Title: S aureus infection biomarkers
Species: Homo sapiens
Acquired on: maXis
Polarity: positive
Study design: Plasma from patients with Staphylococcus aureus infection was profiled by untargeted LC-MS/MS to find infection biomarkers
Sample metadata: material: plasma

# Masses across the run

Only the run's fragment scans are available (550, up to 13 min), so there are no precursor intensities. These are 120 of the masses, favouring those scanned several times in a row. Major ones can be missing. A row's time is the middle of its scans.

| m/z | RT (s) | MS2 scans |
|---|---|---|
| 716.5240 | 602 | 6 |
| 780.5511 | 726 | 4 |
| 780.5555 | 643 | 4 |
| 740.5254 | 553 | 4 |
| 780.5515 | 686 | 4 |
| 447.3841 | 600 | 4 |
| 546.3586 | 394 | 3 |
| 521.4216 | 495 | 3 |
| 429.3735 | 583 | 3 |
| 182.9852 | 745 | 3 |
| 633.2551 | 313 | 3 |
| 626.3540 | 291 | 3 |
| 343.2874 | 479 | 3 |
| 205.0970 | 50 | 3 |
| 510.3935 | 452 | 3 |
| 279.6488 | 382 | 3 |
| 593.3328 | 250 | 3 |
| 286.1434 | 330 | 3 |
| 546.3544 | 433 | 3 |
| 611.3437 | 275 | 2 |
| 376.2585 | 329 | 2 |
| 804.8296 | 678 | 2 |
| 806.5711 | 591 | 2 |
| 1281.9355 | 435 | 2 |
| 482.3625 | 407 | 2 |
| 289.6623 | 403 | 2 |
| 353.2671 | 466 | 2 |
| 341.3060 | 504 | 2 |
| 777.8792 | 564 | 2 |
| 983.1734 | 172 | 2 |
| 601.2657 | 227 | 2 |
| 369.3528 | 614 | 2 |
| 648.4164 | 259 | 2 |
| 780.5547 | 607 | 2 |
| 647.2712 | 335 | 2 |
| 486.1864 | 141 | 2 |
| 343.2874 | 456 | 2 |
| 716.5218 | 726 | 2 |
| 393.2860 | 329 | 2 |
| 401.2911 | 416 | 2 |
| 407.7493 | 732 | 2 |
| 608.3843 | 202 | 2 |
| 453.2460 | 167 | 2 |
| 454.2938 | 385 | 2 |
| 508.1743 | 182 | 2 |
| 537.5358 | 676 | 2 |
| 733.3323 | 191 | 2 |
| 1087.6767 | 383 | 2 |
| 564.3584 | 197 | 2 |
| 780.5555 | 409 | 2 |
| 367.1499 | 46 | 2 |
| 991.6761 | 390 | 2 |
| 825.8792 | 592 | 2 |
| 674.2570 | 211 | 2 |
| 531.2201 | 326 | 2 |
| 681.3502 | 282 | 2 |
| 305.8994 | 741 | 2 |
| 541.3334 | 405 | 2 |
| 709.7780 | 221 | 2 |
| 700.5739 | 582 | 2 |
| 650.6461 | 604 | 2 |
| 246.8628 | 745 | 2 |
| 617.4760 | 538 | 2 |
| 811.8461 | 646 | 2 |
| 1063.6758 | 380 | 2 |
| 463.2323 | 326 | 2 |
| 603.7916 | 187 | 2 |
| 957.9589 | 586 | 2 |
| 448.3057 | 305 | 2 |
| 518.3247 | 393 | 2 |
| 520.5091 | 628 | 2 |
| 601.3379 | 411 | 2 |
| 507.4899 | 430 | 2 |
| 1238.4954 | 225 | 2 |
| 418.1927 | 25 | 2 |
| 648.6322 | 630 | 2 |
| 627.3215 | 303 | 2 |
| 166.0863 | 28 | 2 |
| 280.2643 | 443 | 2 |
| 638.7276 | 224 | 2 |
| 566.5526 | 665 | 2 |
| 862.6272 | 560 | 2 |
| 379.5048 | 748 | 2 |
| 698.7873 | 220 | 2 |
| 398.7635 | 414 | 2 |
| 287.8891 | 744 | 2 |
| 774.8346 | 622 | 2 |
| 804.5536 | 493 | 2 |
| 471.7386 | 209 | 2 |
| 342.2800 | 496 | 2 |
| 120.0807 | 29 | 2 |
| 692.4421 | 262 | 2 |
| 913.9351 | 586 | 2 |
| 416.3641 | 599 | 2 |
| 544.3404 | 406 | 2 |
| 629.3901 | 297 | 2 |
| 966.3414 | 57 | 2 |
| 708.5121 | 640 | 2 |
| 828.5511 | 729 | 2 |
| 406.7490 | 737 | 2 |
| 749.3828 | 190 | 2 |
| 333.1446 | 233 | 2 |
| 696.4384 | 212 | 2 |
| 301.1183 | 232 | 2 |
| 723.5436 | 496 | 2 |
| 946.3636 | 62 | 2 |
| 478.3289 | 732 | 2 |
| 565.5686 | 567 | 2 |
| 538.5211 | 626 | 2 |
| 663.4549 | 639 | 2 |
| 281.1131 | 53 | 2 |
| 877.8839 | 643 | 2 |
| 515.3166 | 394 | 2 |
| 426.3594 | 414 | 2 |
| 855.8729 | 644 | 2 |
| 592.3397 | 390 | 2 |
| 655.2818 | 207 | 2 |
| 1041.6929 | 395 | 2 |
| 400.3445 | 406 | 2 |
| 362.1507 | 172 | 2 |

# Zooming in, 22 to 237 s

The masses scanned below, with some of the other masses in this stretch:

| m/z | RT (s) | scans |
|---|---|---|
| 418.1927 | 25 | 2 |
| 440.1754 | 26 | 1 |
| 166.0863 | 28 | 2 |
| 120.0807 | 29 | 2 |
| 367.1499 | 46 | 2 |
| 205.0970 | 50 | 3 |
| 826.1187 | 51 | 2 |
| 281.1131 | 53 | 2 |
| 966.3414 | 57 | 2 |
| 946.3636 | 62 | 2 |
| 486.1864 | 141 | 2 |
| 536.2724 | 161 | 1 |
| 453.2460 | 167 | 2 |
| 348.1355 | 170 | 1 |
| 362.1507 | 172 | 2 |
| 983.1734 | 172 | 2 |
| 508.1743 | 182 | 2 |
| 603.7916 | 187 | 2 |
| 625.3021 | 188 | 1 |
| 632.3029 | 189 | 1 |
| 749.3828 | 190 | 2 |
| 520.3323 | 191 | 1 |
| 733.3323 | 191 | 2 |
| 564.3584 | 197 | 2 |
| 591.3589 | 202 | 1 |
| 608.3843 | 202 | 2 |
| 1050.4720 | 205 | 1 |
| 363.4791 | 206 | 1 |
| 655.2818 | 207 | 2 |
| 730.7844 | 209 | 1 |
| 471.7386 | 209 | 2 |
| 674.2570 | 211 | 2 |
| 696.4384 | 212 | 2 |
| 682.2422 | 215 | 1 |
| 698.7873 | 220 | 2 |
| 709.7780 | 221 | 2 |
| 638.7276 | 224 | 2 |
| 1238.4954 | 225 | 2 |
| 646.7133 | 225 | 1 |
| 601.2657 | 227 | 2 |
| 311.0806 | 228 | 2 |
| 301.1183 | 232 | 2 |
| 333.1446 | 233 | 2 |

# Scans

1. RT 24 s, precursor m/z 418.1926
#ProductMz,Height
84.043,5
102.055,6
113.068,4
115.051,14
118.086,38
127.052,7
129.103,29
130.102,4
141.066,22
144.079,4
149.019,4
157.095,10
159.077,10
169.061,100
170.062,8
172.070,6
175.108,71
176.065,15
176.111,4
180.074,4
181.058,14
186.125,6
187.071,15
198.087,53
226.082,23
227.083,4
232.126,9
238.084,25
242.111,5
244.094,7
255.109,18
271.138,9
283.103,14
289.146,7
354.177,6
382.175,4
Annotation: Ion C16H28N5O8+, likely [M+H]+ of C16H27N5O8; structure open. Class: Polypeptides.
Chance of each structure for C16H27N5O8 [M+H]+: CC(C)C(NC(=O)CNC(=O)CNC(=O)CNC(=O)C(N)CCC(=O)O)C(=O)O (in silico), p=0.22; none of these, p=0.78
Peaks: 102.055: C4H8NO2+; 115.051: C4H7N2O2+; 118.086: C5H12NO2+; 127.052: C5H7N2O2+; 129.103: C6H13N2O+; 141.066: C6H9N2O2+; 149.019: C3H5N2O5+; 159.077: C6H11N2O3+; 169.061: C7H9N2O3+; 175.108: C7H15N2O3+; 186.125: C8H16N3O2+; 187.071: C7H11N2O4+; 198.087: C8H12N3O3+; 226.082: C9H12N3O4+; 238.084: C10H12N3O4+; 244.094: C9H14N3O5+; 271.138: C10H23O8+; 283.103: C11H15N4O5+; 354.177: C15H24N5O5+ (CH2O2 + H2O lost)

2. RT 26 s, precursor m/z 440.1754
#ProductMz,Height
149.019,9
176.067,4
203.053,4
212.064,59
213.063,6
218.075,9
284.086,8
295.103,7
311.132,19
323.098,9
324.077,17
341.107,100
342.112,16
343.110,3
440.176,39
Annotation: Comes out with scan 1, and together they fit one molecule, C16H27N5O8, as [M+H]+ there and [M+Na]+ here. So this ion is probably C16H27N5NaO8+.
Peaks: 149.019: C3H5N2O5+; 311.132: C11H20N4NaO5+; 440.176: precursor

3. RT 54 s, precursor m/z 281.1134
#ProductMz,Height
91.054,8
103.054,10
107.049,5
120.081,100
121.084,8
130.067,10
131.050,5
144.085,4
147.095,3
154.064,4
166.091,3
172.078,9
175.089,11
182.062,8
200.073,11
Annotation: [M+H]+ of C13H16N2O5. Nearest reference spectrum Asp-Phe, C(C(=O)O)C(N)C(=O)NC(Cc1ccccc1)C(=O)O; the fit is partial, so an isomer is as likely.
Peaks: 91.054: C7H7+; 103.054: C8H7+; 107.049: C7H7O+; 120.081: C8H10N+; 130.067: C9H8N+; 131.050: C9H7O+; 172.078: C11H10NO+; 175.089: C10H11N2O+; 182.062: C12H8NO+; 200.073: C12H10NO2+

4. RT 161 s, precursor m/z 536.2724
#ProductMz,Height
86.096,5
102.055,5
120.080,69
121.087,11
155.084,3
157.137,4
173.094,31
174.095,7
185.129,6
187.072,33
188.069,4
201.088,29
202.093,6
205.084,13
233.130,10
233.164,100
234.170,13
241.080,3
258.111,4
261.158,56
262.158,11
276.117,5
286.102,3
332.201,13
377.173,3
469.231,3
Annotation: Ion C25H38N5O8+, likely [M+H]+ of C25H37N5O8; structure open. Class: Polypeptides.
Peaks: 86.096: C5H12N+; 102.055: C4H8NO2+; 120.080: C8H10N+; 121.087: C5H13O3+; 173.094: C7H13N2O3+; 185.129: C9H17N2O2+; 187.072: C7H11N2O4+; 201.088: C8H13N2O4+; 205.084: C7H13N2O5+; 233.130: C13H17N2O2+; 262.158: C19H20N+

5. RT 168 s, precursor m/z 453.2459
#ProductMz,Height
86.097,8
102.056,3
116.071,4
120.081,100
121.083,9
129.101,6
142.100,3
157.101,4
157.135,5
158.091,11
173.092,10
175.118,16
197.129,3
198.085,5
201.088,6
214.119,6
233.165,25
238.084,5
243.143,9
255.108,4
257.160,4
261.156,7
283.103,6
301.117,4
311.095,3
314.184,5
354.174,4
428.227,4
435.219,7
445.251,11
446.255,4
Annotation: Fragments with one fitting formula: 120.081 C8H10N+, 86.097 C5H12N+. Often a marker: 120.081 (phenylalanine immonium); isomers are possible. No confident formula. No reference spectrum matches.

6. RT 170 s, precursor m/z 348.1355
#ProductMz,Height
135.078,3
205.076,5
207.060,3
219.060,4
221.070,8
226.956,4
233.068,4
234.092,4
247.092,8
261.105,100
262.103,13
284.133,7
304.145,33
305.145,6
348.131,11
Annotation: [M+H]+ of C17H18FN3O4, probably Ofloxacin impurity e, CC1COc2c(N3CCNCC3)c(F)cc3c(=O)c(C(=O)O)cn1c23.
Chance of each structure for C17H18FN3O4 [M+H]+: Ofloxacin impurity e, CC1COc2c(N3CCNCC3)c(F)cc3c(=O)c(C(=O)O)cn1c23, p=0.76; none of these, p=0.24
Peaks: 221.070: C14H9N2O+; 304.145: C16H19FN3O2+ (CO2 lost)

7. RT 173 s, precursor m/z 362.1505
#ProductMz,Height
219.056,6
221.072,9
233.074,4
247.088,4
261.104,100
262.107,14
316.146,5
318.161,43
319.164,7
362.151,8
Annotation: Putatively Levofloxacin (C18H20FN3O4, [M+H]+): CC1COc2c(N3CCN(C)CC3)c(F)cc3c(=O)c(C(=O)O)cn1c23.
Peaks: 219.056: C11H8FN2O2+; 221.072: C11H10FN2O2+; 233.074: C12H10FN2O2+; 316.146: C17H19FN3O2+ (CH2O2 lost); 318.161: C17H21FN3O2+ (CO2 lost); 362.151: precursor

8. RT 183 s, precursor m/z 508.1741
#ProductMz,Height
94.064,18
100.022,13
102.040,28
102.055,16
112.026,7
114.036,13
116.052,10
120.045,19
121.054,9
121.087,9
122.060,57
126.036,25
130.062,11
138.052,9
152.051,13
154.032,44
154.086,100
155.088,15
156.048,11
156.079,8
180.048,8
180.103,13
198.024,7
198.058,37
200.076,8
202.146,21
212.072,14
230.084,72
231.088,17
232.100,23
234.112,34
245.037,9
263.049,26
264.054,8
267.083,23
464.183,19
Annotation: Losses from the precursor: CO2 to 464.183. Fragments with one fitting formula: 102.055 C4H8NO2+. No confident formula. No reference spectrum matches.

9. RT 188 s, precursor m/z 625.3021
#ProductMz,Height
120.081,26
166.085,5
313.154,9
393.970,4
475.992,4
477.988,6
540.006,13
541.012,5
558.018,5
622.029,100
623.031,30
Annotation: Tentative composition C36H41N4O6+. This ion alone may not settle the call. Some main peaks are unassigned, so the spectrum may be mixed.

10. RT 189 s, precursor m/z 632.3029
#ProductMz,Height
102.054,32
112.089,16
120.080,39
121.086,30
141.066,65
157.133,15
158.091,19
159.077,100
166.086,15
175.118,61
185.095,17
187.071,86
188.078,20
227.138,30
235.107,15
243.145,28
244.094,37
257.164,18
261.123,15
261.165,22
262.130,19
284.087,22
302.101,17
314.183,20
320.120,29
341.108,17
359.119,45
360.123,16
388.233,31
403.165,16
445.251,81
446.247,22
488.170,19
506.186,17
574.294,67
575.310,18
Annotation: Fragments with one fitting formula: 121.086 C5H13O3+, 102.054 C4H8NO2+. No confident formula. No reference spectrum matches.

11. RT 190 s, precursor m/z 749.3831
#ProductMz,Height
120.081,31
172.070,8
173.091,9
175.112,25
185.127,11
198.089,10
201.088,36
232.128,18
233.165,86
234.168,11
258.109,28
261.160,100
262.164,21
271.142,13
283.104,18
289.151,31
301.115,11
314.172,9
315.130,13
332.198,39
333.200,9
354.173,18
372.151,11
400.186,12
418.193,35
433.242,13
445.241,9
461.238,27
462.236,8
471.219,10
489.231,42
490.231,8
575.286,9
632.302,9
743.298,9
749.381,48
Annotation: Ion C34H53N8O11+, likely [M+H]+ of C34H52N8O11; structure open.
Peaks: 120.081: C8H10N+; 175.112: C12H15O+; 198.089: C8H12N3O3+; 233.165: C14H21N2O+; 332.198: C18H26N3O3+; 749.381: precursor

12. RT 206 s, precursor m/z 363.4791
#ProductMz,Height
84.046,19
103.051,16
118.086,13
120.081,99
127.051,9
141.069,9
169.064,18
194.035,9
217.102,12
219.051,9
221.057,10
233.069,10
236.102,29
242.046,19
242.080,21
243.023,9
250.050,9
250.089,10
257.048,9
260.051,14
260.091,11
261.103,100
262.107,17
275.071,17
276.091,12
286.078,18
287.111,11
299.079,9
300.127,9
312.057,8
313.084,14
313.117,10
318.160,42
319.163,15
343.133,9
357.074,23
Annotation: Fragments with one fitting formula: 120.081 C8H10N+, 118.086 C5H12NO2+, 84.046 C4H6NO+. Often a marker: 120.081 (phenylalanine immonium), 84.046 (glutamate or glutamine fragment); isomers are possible. No confident formula. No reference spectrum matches.

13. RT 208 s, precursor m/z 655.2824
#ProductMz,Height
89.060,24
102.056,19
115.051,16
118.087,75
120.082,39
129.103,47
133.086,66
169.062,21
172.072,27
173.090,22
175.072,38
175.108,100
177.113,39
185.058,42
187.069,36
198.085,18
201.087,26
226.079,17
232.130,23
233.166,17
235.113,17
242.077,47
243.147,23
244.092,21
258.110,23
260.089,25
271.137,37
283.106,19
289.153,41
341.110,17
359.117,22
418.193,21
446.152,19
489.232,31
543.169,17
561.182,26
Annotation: Fragments with one fitting formula: 120.082 C8H10N+, 118.087 C5H12NO2+, 102.056 C4H8NO2+, 89.060 C4H9O2+. Often a marker: 120.082 (phenylalanine immonium), 89.060 (polyethylene glycol unit); isomers are possible. No confident formula. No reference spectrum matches.

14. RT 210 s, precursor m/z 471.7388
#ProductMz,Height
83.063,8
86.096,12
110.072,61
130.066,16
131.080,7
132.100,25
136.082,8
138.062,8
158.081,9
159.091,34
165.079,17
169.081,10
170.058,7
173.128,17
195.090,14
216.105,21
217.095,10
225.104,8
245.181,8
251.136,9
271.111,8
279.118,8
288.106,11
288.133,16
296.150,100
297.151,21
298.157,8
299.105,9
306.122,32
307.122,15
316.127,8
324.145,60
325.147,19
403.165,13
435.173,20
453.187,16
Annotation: Fragments with one fitting formula: 130.066 C9H8N+, 86.096 C5H12N+. Often a marker: 130.066 (indole methylene); isomers are possible. No confident formula. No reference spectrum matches.

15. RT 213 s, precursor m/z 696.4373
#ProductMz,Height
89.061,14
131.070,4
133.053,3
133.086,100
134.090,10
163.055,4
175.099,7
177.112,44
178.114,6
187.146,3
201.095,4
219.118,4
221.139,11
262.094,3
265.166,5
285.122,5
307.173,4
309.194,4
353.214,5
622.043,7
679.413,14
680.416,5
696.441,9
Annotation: [M+NH4]+ of C30H62O16, probably HO-PEG15-OH, OCCOCCOCCOCCOCCOCCOCCOCCOCCOCCOCCOCCOCCOCCOCCO. Class: Organooxygen compounds.
Chance of each structure for C30H62O16 [M+NH4]+: HO-PEG15-OH, OCCOCCOCCOCCOCCOCCOCCOCCOCCOCCOCCOCCOCCOCCOCCO, p=0.70; none of these, p=0.30
Peaks: 89.061: C4H9O2+ (piece *CCOCCO); 131.070: C6H11O3+; 133.086: C6H13O3+ (piece *CCOCCOCCO); 177.112: C8H17O4+ (piece *CCOCCOCCOCCO); 221.139: C10H21O5+ (piece *CCOCCOCCOCCOCCO); 265.166: C12H25O6+ (piece *CCOCCOCCOCCOCCOCCO); 353.214: C23H29O3+; 679.413: C30H63O16+ (NH3 lost); 696.441: precursor

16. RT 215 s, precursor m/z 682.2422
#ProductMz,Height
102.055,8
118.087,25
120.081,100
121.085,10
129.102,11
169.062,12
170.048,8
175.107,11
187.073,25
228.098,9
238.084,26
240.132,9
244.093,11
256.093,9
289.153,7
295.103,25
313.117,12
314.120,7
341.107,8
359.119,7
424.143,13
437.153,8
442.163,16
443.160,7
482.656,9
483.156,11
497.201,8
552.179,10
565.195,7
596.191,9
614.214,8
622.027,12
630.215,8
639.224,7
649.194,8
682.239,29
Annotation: Fragments with one fitting formula: 118.087 C5H12NO2+, 102.055 C4H8NO2+. No confident formula. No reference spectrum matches.

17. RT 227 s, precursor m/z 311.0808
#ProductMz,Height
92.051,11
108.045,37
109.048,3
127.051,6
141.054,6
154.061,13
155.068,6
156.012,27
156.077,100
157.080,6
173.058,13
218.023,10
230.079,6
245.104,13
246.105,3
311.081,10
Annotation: [M+H]+ of C12H14N4O4S, probably Sulfadimethoxine, COc1cc(NS(=O)(=O)c2ccc(N)cc2)nc(OC)n1. Class: Benzene and substituted derivatives.
Chance of each structure for C12H14N4O4S [M+H]+: Sulfadimethoxine, COc1cc(NS(=O)(=O)c2ccc(N)cc2)nc(OC)n1, p=0.79; sulphamoprine, COc1cc(OC)nc(NS(=O)(=O)c2ccc(N)cc2)n1, p=0.09; Sulfadoxine, COc1ncnc(NS(=O)(=O)c2ccc(N)cc2)c1OC, p=0.05; none of these, p=0.07
Peaks: 92.051: C6H6N+ (piece *c1ccc(N)cc1); 108.045: C6H6NO+; 127.051: C5H7N2O2+; 141.054: C7H9O3+; 154.061: C6H8N3O2+ (piece *Nc1cc(OC)nc(OC)n1); 156.012: C6H6NO2S+ (piece *S(=O)(=O)c1ccc(N)cc1); 156.077: C6H10N3O2+ (piece *Nc1cc(OC)nc(OC)n1); 218.023: C6H8N3O4S+ (piece *S(=O)(=O)Nc1cc(OC)nc(OC)n1); 245.104: C12H13N4O2+ (H2O2S lost); 311.081: precursor

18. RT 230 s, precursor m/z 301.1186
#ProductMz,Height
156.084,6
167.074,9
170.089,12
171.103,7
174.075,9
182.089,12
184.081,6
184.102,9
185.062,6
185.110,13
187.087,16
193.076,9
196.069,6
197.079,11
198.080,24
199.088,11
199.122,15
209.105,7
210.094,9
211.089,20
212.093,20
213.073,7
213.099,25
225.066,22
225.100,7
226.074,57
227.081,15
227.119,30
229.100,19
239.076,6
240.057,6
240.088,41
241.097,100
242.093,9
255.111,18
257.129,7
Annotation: Ion C16H17N2O4+, likely [M+H]+ of C16H16N2O4; structure open.
Chance of each structure for C16H16N2O4 [M+H]+: COC(=O)c1cc(C)nc(-c2cc(C(=O)OC)cc(C)n2)c1, p=0.05; COc1cc2c3c(ccnc3c1OC)N(CCC(=O)O)C=C2, p=0.04; COc1cnc(C(OC)OC(C)=O)c2[nH]c3ccccc3c12, p=0.03; none of these, p=0.88
Peaks: 174.075: C7H12NO4+; 187.087: C11H11N2O+; 193.076: C13H9N2+; 199.088: C12H11N2O+; 211.089: C13H11N2O+ (C3H6O3 lost); 212.093: C10H14NO4+ (C6H3N lost); 225.066: C13H9N2O2+ (C3H8O2 lost); 227.081: C13H11N2O2+ (C3H6O2 lost); 227.119: C14H15N2O+ (C2H2O3 lost); 229.100: C13H13N2O2+ (C3H4O2 lost); 241.097: C14H13N2O2+ (C2H4O2 lost); 255.111: C15H15N2O2+ (CH2O2 lost); 257.129: C15H17N2O2+ (CO2 lost)

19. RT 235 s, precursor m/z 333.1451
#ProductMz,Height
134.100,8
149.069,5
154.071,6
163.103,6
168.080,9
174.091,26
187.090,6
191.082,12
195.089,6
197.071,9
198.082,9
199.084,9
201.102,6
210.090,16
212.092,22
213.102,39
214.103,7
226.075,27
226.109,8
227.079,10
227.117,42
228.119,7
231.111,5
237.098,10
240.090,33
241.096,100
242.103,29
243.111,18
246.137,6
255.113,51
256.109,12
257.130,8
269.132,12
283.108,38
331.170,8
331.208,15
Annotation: Ion C17H21N2O5+, likely [M+H]+ of C17H20N2O5; structure open.
Peaks: 154.071: C4H12NO5+; 168.080: C12H10N+; 174.091: C11H12NO+; 191.082: C10H11N2O2+; 197.071: C12H9N2O+; 201.102: C12H13N2O+; 210.090: C14H12NO+; 212.092: C10H14NO4+; 213.102: C13H13N2O+; 226.109: C11H16NO4+; 227.117: C14H15N2O+; 241.096: C14H13N2O2+ (C3H8O3 lost); 242.103: C11H16NO5+ (C6H5N lost); 255.113: C15H15N2O2+ (C2H6O3 lost); 257.130: C15H17N2O2+ (C2H4O3 lost); 283.108: C16H15N2O3+

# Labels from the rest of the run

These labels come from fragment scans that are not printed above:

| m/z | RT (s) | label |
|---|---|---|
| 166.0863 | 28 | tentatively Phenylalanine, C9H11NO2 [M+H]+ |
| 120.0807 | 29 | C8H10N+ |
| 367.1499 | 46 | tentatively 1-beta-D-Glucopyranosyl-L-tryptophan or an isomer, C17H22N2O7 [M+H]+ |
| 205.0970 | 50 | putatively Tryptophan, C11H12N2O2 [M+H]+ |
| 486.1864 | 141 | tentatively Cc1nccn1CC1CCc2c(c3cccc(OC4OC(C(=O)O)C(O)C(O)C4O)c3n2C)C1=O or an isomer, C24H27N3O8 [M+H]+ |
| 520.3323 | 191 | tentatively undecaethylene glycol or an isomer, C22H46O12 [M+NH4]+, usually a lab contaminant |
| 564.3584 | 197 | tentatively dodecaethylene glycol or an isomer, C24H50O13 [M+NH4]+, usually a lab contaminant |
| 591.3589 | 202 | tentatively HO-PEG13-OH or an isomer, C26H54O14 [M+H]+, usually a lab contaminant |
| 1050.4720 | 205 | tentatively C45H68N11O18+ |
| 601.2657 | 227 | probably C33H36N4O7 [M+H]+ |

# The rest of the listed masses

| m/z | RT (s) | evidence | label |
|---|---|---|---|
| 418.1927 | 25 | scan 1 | probably C16H27N5O8 [M+H]+ |
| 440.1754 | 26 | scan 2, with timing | probably [M+Na]+ of the molecule that gives 418.1927 (C16H27N5O8) |
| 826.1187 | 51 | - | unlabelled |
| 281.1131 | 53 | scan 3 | tentatively Asp-Phe or an isomer, C13H16N2O5 [M+H]+ |
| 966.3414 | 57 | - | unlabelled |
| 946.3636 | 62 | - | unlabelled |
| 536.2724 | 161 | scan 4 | probably C25H37N5O8 [M+H]+ |
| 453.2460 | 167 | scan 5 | unlabelled |
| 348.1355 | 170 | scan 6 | likely Ofloxacin impurity e, C17H18FN3O4 [M+H]+ |
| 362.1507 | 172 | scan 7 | putatively Levofloxacin, C18H20FN3O4 [M+H]+ |
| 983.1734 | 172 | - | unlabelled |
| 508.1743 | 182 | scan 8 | unlabelled |
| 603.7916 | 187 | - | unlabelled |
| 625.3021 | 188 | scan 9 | tentatively C36H41N4O6+ (the spectrum may be mixed) |
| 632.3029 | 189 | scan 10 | unlabelled |
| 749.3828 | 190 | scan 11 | probably C34H52N8O11 [M+H]+ |
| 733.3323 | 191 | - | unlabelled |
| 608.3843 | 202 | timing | probably [M+NH4]+ of the molecule that gives 591.3589 (tentatively HO-PEG13-OH or an isomer), usually a lab contaminant |
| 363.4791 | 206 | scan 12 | unlabelled |
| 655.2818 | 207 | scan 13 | unlabelled |
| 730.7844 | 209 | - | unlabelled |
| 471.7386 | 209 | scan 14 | unlabelled |
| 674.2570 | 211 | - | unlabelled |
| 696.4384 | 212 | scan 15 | likely HO-PEG15-OH, C30H62O16 [M+NH4]+, usually a lab contaminant |
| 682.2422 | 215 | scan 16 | unlabelled |
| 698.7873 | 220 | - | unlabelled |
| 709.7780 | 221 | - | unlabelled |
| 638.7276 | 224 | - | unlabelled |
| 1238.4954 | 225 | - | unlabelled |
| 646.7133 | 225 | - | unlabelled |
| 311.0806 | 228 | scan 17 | likely Sulfadimethoxine, C12H14N4O4S [M+H]+, often an added standard |
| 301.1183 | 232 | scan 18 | probably C16H16N2O4 [M+H]+ |
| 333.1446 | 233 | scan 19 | probably C17H20N2O5 [M+H]+ |

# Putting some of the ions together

- At 25 s, 2 masses probably come from one molecule, C16H27N5O8: 418.1927 [M+H]+ and 440.1754 [M+Na]+.
- At 202 s, 2 masses probably come from one molecule, tentatively HO-PEG13-OH or an isomer (C26H54O14), usually a lab contaminant: 591.3589 [M+H]+ and 608.3843 [M+NH4]+.